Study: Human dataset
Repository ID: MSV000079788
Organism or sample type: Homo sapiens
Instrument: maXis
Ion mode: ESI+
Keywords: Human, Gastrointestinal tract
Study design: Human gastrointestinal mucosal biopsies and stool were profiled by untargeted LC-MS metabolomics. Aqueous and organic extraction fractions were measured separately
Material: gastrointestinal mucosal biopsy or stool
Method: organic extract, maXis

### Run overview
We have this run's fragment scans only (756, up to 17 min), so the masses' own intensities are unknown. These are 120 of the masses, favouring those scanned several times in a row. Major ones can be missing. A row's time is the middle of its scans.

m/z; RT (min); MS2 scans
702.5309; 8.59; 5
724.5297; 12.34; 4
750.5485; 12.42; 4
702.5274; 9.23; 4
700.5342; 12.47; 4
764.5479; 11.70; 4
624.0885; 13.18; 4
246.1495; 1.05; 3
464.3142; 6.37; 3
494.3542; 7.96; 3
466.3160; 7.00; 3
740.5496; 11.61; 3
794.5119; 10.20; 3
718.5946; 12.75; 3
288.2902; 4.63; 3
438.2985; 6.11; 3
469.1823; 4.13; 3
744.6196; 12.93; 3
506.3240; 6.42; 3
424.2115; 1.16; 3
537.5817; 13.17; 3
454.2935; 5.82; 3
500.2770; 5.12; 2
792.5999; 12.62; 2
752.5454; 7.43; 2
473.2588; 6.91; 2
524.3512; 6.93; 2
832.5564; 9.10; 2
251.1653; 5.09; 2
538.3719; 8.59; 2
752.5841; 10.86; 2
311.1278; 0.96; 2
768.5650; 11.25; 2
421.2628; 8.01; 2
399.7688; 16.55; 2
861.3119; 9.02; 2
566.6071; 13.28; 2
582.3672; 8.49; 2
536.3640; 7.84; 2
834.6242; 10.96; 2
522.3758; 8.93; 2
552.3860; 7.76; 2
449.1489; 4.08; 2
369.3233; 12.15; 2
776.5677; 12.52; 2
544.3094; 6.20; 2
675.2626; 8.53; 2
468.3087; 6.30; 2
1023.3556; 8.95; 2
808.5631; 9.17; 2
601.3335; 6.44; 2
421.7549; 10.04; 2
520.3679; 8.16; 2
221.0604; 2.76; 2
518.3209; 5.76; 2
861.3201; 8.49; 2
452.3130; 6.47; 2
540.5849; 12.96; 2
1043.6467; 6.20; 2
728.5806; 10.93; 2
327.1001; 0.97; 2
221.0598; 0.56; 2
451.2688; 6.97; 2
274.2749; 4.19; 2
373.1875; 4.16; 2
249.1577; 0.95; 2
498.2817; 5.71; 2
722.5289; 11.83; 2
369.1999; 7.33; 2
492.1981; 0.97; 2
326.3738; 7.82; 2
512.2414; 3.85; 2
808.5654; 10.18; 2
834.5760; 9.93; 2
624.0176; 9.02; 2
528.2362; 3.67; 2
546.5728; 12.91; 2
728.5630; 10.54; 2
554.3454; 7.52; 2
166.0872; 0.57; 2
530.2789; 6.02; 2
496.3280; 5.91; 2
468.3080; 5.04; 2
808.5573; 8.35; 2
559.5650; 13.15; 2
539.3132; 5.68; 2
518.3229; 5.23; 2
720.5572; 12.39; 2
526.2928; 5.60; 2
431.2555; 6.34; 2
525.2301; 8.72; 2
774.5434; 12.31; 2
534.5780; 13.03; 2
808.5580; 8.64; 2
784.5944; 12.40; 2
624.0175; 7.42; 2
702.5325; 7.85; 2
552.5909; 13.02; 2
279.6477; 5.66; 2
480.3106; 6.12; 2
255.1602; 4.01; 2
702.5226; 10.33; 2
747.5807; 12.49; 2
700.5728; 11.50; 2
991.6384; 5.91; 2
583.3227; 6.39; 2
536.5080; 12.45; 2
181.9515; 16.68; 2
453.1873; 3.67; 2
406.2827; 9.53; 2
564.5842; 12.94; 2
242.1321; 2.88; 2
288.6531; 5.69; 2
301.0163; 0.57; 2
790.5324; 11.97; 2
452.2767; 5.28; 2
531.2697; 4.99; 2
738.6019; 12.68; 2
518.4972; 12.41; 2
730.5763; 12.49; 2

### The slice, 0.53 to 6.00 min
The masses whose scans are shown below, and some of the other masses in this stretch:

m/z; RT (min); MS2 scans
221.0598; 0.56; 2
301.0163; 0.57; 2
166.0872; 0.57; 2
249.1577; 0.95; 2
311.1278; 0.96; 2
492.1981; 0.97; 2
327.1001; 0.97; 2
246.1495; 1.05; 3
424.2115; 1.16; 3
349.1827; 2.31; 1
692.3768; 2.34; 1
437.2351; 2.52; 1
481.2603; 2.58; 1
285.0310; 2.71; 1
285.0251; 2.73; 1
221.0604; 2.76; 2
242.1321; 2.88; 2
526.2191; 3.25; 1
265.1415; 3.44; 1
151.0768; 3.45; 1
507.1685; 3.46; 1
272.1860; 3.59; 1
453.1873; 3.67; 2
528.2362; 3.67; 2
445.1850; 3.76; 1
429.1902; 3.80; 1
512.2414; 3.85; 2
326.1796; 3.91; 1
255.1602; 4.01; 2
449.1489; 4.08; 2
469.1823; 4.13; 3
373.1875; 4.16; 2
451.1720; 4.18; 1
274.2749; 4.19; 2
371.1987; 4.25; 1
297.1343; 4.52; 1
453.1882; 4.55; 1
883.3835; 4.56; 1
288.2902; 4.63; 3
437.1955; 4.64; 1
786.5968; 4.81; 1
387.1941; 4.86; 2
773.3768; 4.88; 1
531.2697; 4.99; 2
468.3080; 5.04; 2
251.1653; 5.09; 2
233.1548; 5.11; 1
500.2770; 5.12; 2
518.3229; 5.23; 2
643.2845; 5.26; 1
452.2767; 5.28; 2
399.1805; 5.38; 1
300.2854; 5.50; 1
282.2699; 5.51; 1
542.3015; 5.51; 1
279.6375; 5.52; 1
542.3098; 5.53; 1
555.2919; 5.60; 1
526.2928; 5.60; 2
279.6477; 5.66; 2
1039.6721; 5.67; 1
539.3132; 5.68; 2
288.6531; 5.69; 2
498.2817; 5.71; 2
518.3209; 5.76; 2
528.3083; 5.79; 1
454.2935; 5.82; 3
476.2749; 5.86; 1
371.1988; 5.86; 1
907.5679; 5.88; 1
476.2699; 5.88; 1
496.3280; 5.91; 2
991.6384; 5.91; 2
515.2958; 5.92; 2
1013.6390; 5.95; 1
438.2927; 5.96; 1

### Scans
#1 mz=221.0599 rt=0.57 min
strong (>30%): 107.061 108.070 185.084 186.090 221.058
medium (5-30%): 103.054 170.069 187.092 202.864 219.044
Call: The ion is C10H10ClN4+. This scan alone may not settle the call.

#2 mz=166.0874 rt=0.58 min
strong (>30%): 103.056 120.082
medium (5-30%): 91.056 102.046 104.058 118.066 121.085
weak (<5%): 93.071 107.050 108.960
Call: Tentative composition C9H12NO2+. This scan alone may not settle the call. Some main peaks are unassigned, so the spectrum may be mixed.

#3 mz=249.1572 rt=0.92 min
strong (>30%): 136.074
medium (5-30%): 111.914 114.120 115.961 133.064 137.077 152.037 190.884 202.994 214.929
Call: The ion is C12H22N2NaO2+. Another ion of the same compound would help confirm this. (p = 0.92).
Assigned peaks: 136.074: C8H10NO+ | 133.064: C9H9O+

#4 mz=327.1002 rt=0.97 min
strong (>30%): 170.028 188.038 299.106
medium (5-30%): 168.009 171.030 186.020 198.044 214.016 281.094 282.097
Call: Losses from the precursor: CO to 299.106, CH2O2 to 281.094.

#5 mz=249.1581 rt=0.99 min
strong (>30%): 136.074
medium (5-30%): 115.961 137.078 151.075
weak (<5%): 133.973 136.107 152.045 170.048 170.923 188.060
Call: Formula candidates: C14H21N2O2+, score 0.26.

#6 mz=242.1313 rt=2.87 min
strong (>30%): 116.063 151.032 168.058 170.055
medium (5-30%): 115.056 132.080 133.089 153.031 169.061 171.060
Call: [M+H]+ of C13H20ClNO, probably threo-Dihydrobupropion, CC(NC(C)(C)C)C(O)c1cccc(Cl)c1. This scan alone may not settle the call. (p = 0.89).
Assigned peaks: 168.058: C9H11ClN+ (loss of C4H10O) | 132.080: C9H10N+
Structure candidates for C13H20ClNO [M+H]+, most likely first: threo-Dihydrobupropion, CC(NC(C)(C)C)C(O)c1cccc(Cl)c1 (0.89) | something else (0.11)

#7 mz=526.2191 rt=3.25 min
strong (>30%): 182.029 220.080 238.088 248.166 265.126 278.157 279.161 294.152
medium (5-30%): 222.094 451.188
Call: Tentative composition C24H36N3O8S+. (p = 0.65).
Assigned peaks: 451.188: C22H31N2O6S+ (loss of C2H5NO2) | 248.166: C12H26NO2S+ | 238.088: C12H16NO2S+ | 222.094: C12H16NOS+ | 182.029: C4H8NO7+

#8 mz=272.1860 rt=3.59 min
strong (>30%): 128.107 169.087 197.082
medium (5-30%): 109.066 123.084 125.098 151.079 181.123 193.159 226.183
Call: Tentative composition C14H26NO4+. This scan alone may not settle the call.

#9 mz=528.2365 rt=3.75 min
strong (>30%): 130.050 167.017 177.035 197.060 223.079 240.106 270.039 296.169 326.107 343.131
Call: Tentative composition C24H38N3O8S+. This scan alone may not settle the call. (p = 0.68).
Assigned peaks: 343.131: C15H23N2O5S+ (loss of C9H15NO3) | 326.107: C15H20NO5S+ | 130.050: C5H8NO3+
Structure candidates for C24H37N3O8S [M+H]+, most likely first: CC(C)(C)c1cc(S(=O)CC(NC(=O)CCC(N)C(=O)O)C(=O)NCC(=O)O)cc(C(C)(C)C)c1O (in silico) (0.13) | something else (0.87)

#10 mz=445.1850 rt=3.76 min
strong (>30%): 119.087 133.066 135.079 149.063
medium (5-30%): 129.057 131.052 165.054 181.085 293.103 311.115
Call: Tentative composition C24H29O8+. This scan alone may not settle the call. Some main peaks are unassigned, so the spectrum may be mixed.

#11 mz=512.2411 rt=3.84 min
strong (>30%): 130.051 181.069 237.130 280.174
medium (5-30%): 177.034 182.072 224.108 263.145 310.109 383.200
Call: C24H38N3O7S+; most likely C24H37N3O7S as [M+H]+. No structure assigned. (p = 0.93).
Assigned peaks: 383.200: C19H31N2O4S+ (loss of C5H7NO3) | 310.109: C15H20NO4S+ | 263.145: C16H23OS+ | 237.130: C14H21OS+ | 224.108: C12H18NOS+
Structure candidates for C24H37N3O7S [M+H]+, most likely first: CC(C)(C)c1cc(SCC(NC(=O)CCC(N)C(=O)O)C(=O)NCC(=O)O)cc(C(C)(C)C)c1O (in silico) (0.23) | something else (0.77)

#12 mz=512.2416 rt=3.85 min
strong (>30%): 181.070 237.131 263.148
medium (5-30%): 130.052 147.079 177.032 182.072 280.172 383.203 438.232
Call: C24H38N3O7S+; most likely C24H37N3O7S as [M+H]+. No structure assigned. This scan alone may not settle the call. (p = 0.90).
Assigned peaks: 438.232: C23H36NO5S+ (loss of CH2N2O2) | 383.203: C20H31O7+ (loss of C4H7N3S) | 280.172: C16H26NOS+ | 263.148: C12H23O6+ | 181.070: C6H13O6+
Structure candidates for C24H37N3O7S [M+H]+, most likely first: CC(C)(C)c1cc(SCC(NC(=O)CCC(N)C(=O)O)C(=O)NCC(=O)O)cc(C(C)(C)C)c1O (in silico) (0.20) | something else (0.80)

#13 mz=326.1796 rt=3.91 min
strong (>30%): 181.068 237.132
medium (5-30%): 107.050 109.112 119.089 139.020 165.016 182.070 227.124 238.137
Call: C17H28NO3S+; most likely C17H27NO3S as [M+H]+. No structure assigned. This scan alone may not settle the call. (p = 0.71).
Assigned peaks: 237.132: C14H21OS+ (loss of C3H7NO2) | 181.068: C10H13OS+ (loss of C7H15NO2) | 139.020: C7H7OS+ (loss of C10H21NO2) | 119.089: C6H15S+ | 107.050: C7H7O+

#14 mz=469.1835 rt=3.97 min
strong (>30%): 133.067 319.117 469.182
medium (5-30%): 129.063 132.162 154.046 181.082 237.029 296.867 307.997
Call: Tentative composition C24H30NaO8+. This scan alone may not settle the call.

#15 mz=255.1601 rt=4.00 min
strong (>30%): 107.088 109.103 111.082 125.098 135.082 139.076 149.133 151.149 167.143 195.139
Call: The ion is C14H23O4+. (p = 1.00).
Assigned peaks: 195.139: C12H19O2+ (loss of C2H4O2) | 167.143: C11H19O+ (loss of C3H4O3) | 151.149: C11H19+ (loss of C3H4O4) | 149.133: C11H17+ (loss of C3H6O4) | 139.076: C8H11O2+ (loss of C6H12O2)

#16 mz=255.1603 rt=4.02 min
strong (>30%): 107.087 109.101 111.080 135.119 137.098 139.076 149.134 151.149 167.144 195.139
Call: The ion is C14H23O4+. This scan alone may not settle the call.

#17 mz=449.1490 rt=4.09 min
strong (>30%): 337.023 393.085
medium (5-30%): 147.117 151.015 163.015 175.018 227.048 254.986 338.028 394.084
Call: Tentative composition C19H31O8P2+. This scan alone may not settle the call. (p = 0.70).
Assigned peaks: 393.085: C15H23O8P2+ (loss of C4H8) | 337.023: C11H15O8P2+ (loss of C8H16) | 163.015: C5H8O4P+ | 151.015: C4H8O4P+ | 147.117: C11H15+
Structure candidates for C19H30O8P2 [M+H]+, most likely first: CC(C)(C)c1ccc(OP2(=O)OCC3(COP(=O)(O)OC3)CO2)c(C(C)(C)C)c1 (0.32) | something else (0.68)

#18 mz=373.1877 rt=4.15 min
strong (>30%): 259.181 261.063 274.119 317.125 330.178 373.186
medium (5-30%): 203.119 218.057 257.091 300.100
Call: Probably not a sample metabolite as such: calcium adduct ion, CaC15H31N3O5+. (p = 0.74)

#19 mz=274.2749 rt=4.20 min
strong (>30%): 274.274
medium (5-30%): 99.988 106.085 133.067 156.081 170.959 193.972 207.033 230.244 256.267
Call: The ion is C16H36NO2+. This scan alone may not settle the call.

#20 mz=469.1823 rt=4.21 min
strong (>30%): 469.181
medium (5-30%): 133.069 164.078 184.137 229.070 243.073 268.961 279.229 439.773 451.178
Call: Tentative composition C24H30NaO8+. This scan alone may not settle the call. Some main peaks are unassigned, so the spectrum may be mixed.

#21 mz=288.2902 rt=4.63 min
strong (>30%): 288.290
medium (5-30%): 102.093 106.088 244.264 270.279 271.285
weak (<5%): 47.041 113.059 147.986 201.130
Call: Tentative composition C17H38NO2+.

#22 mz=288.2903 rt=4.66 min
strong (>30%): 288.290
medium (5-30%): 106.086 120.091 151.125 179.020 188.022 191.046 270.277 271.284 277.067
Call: Tentative composition C17H38NO2+.

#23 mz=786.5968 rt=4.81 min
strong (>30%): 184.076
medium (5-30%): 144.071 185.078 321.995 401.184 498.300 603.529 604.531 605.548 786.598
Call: The ion is C44H85NO8P+. (p = 1.00).
Assigned peaks: 786.598: C44H85NO8P+ precursor | 605.548: C39H73O4+ (loss of C5H12NO4P) | 604.531: C38H70NO4+ (loss of C6H15O4P) | 401.184: C23H30O4P+ | 184.076: C12H10NO+

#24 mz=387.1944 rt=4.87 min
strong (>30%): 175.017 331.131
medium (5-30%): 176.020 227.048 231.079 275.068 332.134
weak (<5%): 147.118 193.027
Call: Tentative composition C19H32O6P+.

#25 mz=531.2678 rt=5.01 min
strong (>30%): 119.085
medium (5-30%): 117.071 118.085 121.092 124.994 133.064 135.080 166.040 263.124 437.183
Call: Small ions: 119.085 C9H11+, 118.085 C5H12NO2+.

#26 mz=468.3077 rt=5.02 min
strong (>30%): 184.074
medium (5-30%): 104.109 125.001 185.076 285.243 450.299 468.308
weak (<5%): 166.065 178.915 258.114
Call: The ion is C22H47NO7P+. (p = 1.00).
Assigned peaks: 468.308: C22H47NO7P+ precursor | 450.299: C22H45NO6P+ (loss of H2O) | 285.243: C17H33O3+ (loss of C5H14NO4P) | 125.001: C2H6O4P+

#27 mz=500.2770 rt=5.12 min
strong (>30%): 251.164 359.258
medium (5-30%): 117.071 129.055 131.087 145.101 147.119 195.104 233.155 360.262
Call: LPE 20:5, C25H42NO7P, [M+H]+; lysophosphatidylethanolamine by its class-specific fragments. The chain is known only by its carbons and double bonds.
Assigned peaks: 359.258: C23H35O3+ (loss of C2H8NO4P) | 251.164: C15H23O3+ | 145.101: C11H13+ | 129.055: C6H9O3+

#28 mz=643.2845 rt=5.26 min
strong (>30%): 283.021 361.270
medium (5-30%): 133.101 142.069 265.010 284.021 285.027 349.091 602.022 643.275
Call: Likely the lipid LPI 20:4 (C29H49O12P, [M+Na]+). (p = 0.76).
Assigned peaks: 133.101: C10H13+

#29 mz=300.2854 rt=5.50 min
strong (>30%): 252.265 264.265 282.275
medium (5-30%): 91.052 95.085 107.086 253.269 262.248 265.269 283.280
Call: Losses from the precursor: H2O to 282.275, 2 H2O to 264.265. Small ions: 95.085 C7H11+.

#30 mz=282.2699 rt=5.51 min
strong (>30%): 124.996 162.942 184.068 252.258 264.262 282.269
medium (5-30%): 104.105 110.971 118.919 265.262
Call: Losses from the precursor: CH2O to 252.258.

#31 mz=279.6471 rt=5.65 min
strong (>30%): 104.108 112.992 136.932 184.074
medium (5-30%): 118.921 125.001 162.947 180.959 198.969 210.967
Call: Not annotated.

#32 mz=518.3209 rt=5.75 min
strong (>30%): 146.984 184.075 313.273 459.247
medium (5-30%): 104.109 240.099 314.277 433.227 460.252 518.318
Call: The ion is C24H50NNaO7P+. (p = 1.00). Likely class: Glycerophospholipids.
Assigned peaks: 518.318: C24H50NNaO7P+ precursor | 459.247: C21H41NaO7P+ (loss of C3H9N) | 313.273: C19H37O3+ | 184.075: C12H10NO+ | 146.984: C4H4O4P+

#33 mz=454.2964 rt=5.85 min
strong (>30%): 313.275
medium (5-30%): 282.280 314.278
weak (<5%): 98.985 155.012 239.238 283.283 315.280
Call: Lipid LPE 16:0 (C21H44NO7P, [M+H]+); chains and positions are not fixed. (p = 0.97).
Assigned peaks: 313.275: C19H37O3+ (loss of C2H8NO4P) | 282.280: C18H36NO+ (loss of C3H9O6P)

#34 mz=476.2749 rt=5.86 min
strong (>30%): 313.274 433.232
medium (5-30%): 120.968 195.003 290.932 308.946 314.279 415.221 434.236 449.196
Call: Comes out with scan 33, and together they fit one molecule, C21H44NO7P, as [M+H]+ there and [M+Na]+ here. [M+Na]+ of C21H44NO7P. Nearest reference: LPE 16:0; the fit is partial.
Assigned peaks: 433.232: C19H39NaO7P+ (loss of C2H5N) | 415.221: C19H37NaO6P+ (loss of C2H7NO) | 313.274: C19H37O3+ (loss of C2H7NNaO4P) | 120.968: C2H2O4P+

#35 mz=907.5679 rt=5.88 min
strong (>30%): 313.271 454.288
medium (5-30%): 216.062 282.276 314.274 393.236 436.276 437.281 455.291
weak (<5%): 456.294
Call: Tentative composition C42H89N2O14P2+. This scan alone may not settle the call. (p = 0.82).
Assigned peaks: 313.271: C19H37O3+ | 282.276: C18H36NO+ | 216.062: C5H15NO6P+

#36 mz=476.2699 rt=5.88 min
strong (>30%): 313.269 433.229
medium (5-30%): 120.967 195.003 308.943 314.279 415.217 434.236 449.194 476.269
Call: A weak lead: LPE 16:0, C21H44NO7P, [M+Na]+. This scan alone may not settle the call. (p = 0.60).
Assigned peaks: 476.269: C21H44NNaO7P+ precursor | 433.229: C19H39NaO7P+ (loss of C2H5N) | 120.967: C2H2O4P+

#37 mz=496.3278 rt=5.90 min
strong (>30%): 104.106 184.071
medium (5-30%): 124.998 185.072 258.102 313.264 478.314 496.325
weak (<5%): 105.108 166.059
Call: Small ions: 104.106 C5H14NO+.

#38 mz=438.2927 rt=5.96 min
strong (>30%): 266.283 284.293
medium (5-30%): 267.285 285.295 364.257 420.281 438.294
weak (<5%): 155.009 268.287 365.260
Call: A weak lead: LPE O-16:1, C21H44NO6P, [M+H]+. This scan alone may not settle the call. (p = 0.60).
Assigned peaks: 438.294: C21H45NO6P+ precursor | 284.293: C18H38NO+ (loss of C3H7O5P) | 266.283: C18H36N+ (loss of C3H9O6P)

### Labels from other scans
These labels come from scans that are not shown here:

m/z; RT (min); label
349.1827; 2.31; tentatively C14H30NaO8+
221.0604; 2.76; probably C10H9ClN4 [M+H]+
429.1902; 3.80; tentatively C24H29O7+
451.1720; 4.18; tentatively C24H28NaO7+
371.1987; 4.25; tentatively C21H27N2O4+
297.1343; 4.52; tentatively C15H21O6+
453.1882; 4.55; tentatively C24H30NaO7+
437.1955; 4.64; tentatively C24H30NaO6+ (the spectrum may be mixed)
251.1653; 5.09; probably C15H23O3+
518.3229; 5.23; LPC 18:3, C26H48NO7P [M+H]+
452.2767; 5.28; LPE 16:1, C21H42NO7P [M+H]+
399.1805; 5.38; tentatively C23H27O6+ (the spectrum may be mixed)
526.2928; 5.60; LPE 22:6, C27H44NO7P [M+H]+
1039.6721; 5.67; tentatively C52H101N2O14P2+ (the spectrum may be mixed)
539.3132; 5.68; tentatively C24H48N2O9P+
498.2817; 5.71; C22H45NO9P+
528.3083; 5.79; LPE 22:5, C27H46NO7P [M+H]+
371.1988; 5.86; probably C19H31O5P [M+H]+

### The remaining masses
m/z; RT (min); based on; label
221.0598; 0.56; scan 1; probably C10H10ClN4+
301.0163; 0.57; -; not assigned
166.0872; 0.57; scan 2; tentatively C9H12NO2+ (the spectrum may be mixed)
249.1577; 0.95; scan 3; probably C12H22N2NaO2+
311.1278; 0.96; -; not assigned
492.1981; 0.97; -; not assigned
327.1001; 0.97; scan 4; not assigned
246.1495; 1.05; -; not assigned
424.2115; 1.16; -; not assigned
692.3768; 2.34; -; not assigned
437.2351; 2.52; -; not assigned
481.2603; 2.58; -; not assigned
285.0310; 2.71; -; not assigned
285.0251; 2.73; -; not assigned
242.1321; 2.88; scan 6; likely threo-Dihydrobupropion, C13H20ClNO [M+H]+
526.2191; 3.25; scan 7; tentatively C24H36N3O8S+
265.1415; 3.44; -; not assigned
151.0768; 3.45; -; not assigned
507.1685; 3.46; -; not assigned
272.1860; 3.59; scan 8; tentatively C14H26NO4+
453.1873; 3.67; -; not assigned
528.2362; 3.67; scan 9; tentatively C24H38N3O8S+
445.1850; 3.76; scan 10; tentatively C24H29O8+ (the spectrum may be mixed)
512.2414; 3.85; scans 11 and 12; probably C24H37N3O7S [M+H]+
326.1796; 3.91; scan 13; probably C17H27NO3S [M+H]+
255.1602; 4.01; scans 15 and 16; C14H23O4+
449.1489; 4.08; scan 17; tentatively C19H31O8P2+
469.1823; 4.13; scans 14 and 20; tentatively C24H30NaO8+
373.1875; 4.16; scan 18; probably a calcium adduct ion
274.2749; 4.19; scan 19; probably C16H36NO2+
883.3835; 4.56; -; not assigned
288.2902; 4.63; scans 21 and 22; tentatively C17H38NO2+
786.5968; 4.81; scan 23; C44H85NO8P+
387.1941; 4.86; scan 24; tentatively C19H32O6P+
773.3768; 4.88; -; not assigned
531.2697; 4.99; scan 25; not assigned
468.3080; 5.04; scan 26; C22H47NO7P+
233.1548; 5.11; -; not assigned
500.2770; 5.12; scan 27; LPE 20:5, C25H42NO7P [M+H]+
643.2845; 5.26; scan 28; likely LPI 20:4, C29H49O12P [M+Na]+
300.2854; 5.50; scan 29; not assigned
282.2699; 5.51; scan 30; not assigned
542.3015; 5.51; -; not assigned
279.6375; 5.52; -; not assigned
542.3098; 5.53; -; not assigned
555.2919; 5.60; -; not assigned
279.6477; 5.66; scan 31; not assigned
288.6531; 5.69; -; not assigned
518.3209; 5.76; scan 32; C24H50NNaO7P+
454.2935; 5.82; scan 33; LPE 16:0, C21H44NO7P [M+H]+
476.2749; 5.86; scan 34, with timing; probably [M+Na]+ of the molecule that gives 454.2935 (LPE 16:0)
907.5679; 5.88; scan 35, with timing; probably [2M+H]+ of the molecule that gives 476.2699 (tentatively LPE 16:0)
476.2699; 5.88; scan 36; tentatively LPE 16:0, C21H44NO7P [M+Na]+
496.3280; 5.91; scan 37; not assigned
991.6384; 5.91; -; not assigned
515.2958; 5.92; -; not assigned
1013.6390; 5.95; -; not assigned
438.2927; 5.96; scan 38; tentatively LPE O-16:1, C21H44NO6P [M+H]+

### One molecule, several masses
- At 5.82 min, 2 masses probably come from one molecule, LPE 16:0 (C21H44NO7P): 454.2935 [M+H]+ and 476.2749 [M+Na]+.
- At 5.88 min, 2 masses probably come from one molecule, tentatively LPE 16:0 (C21H44NO7P): 476.2699 [M+Na]+ and 907.5679 [2M+H]+.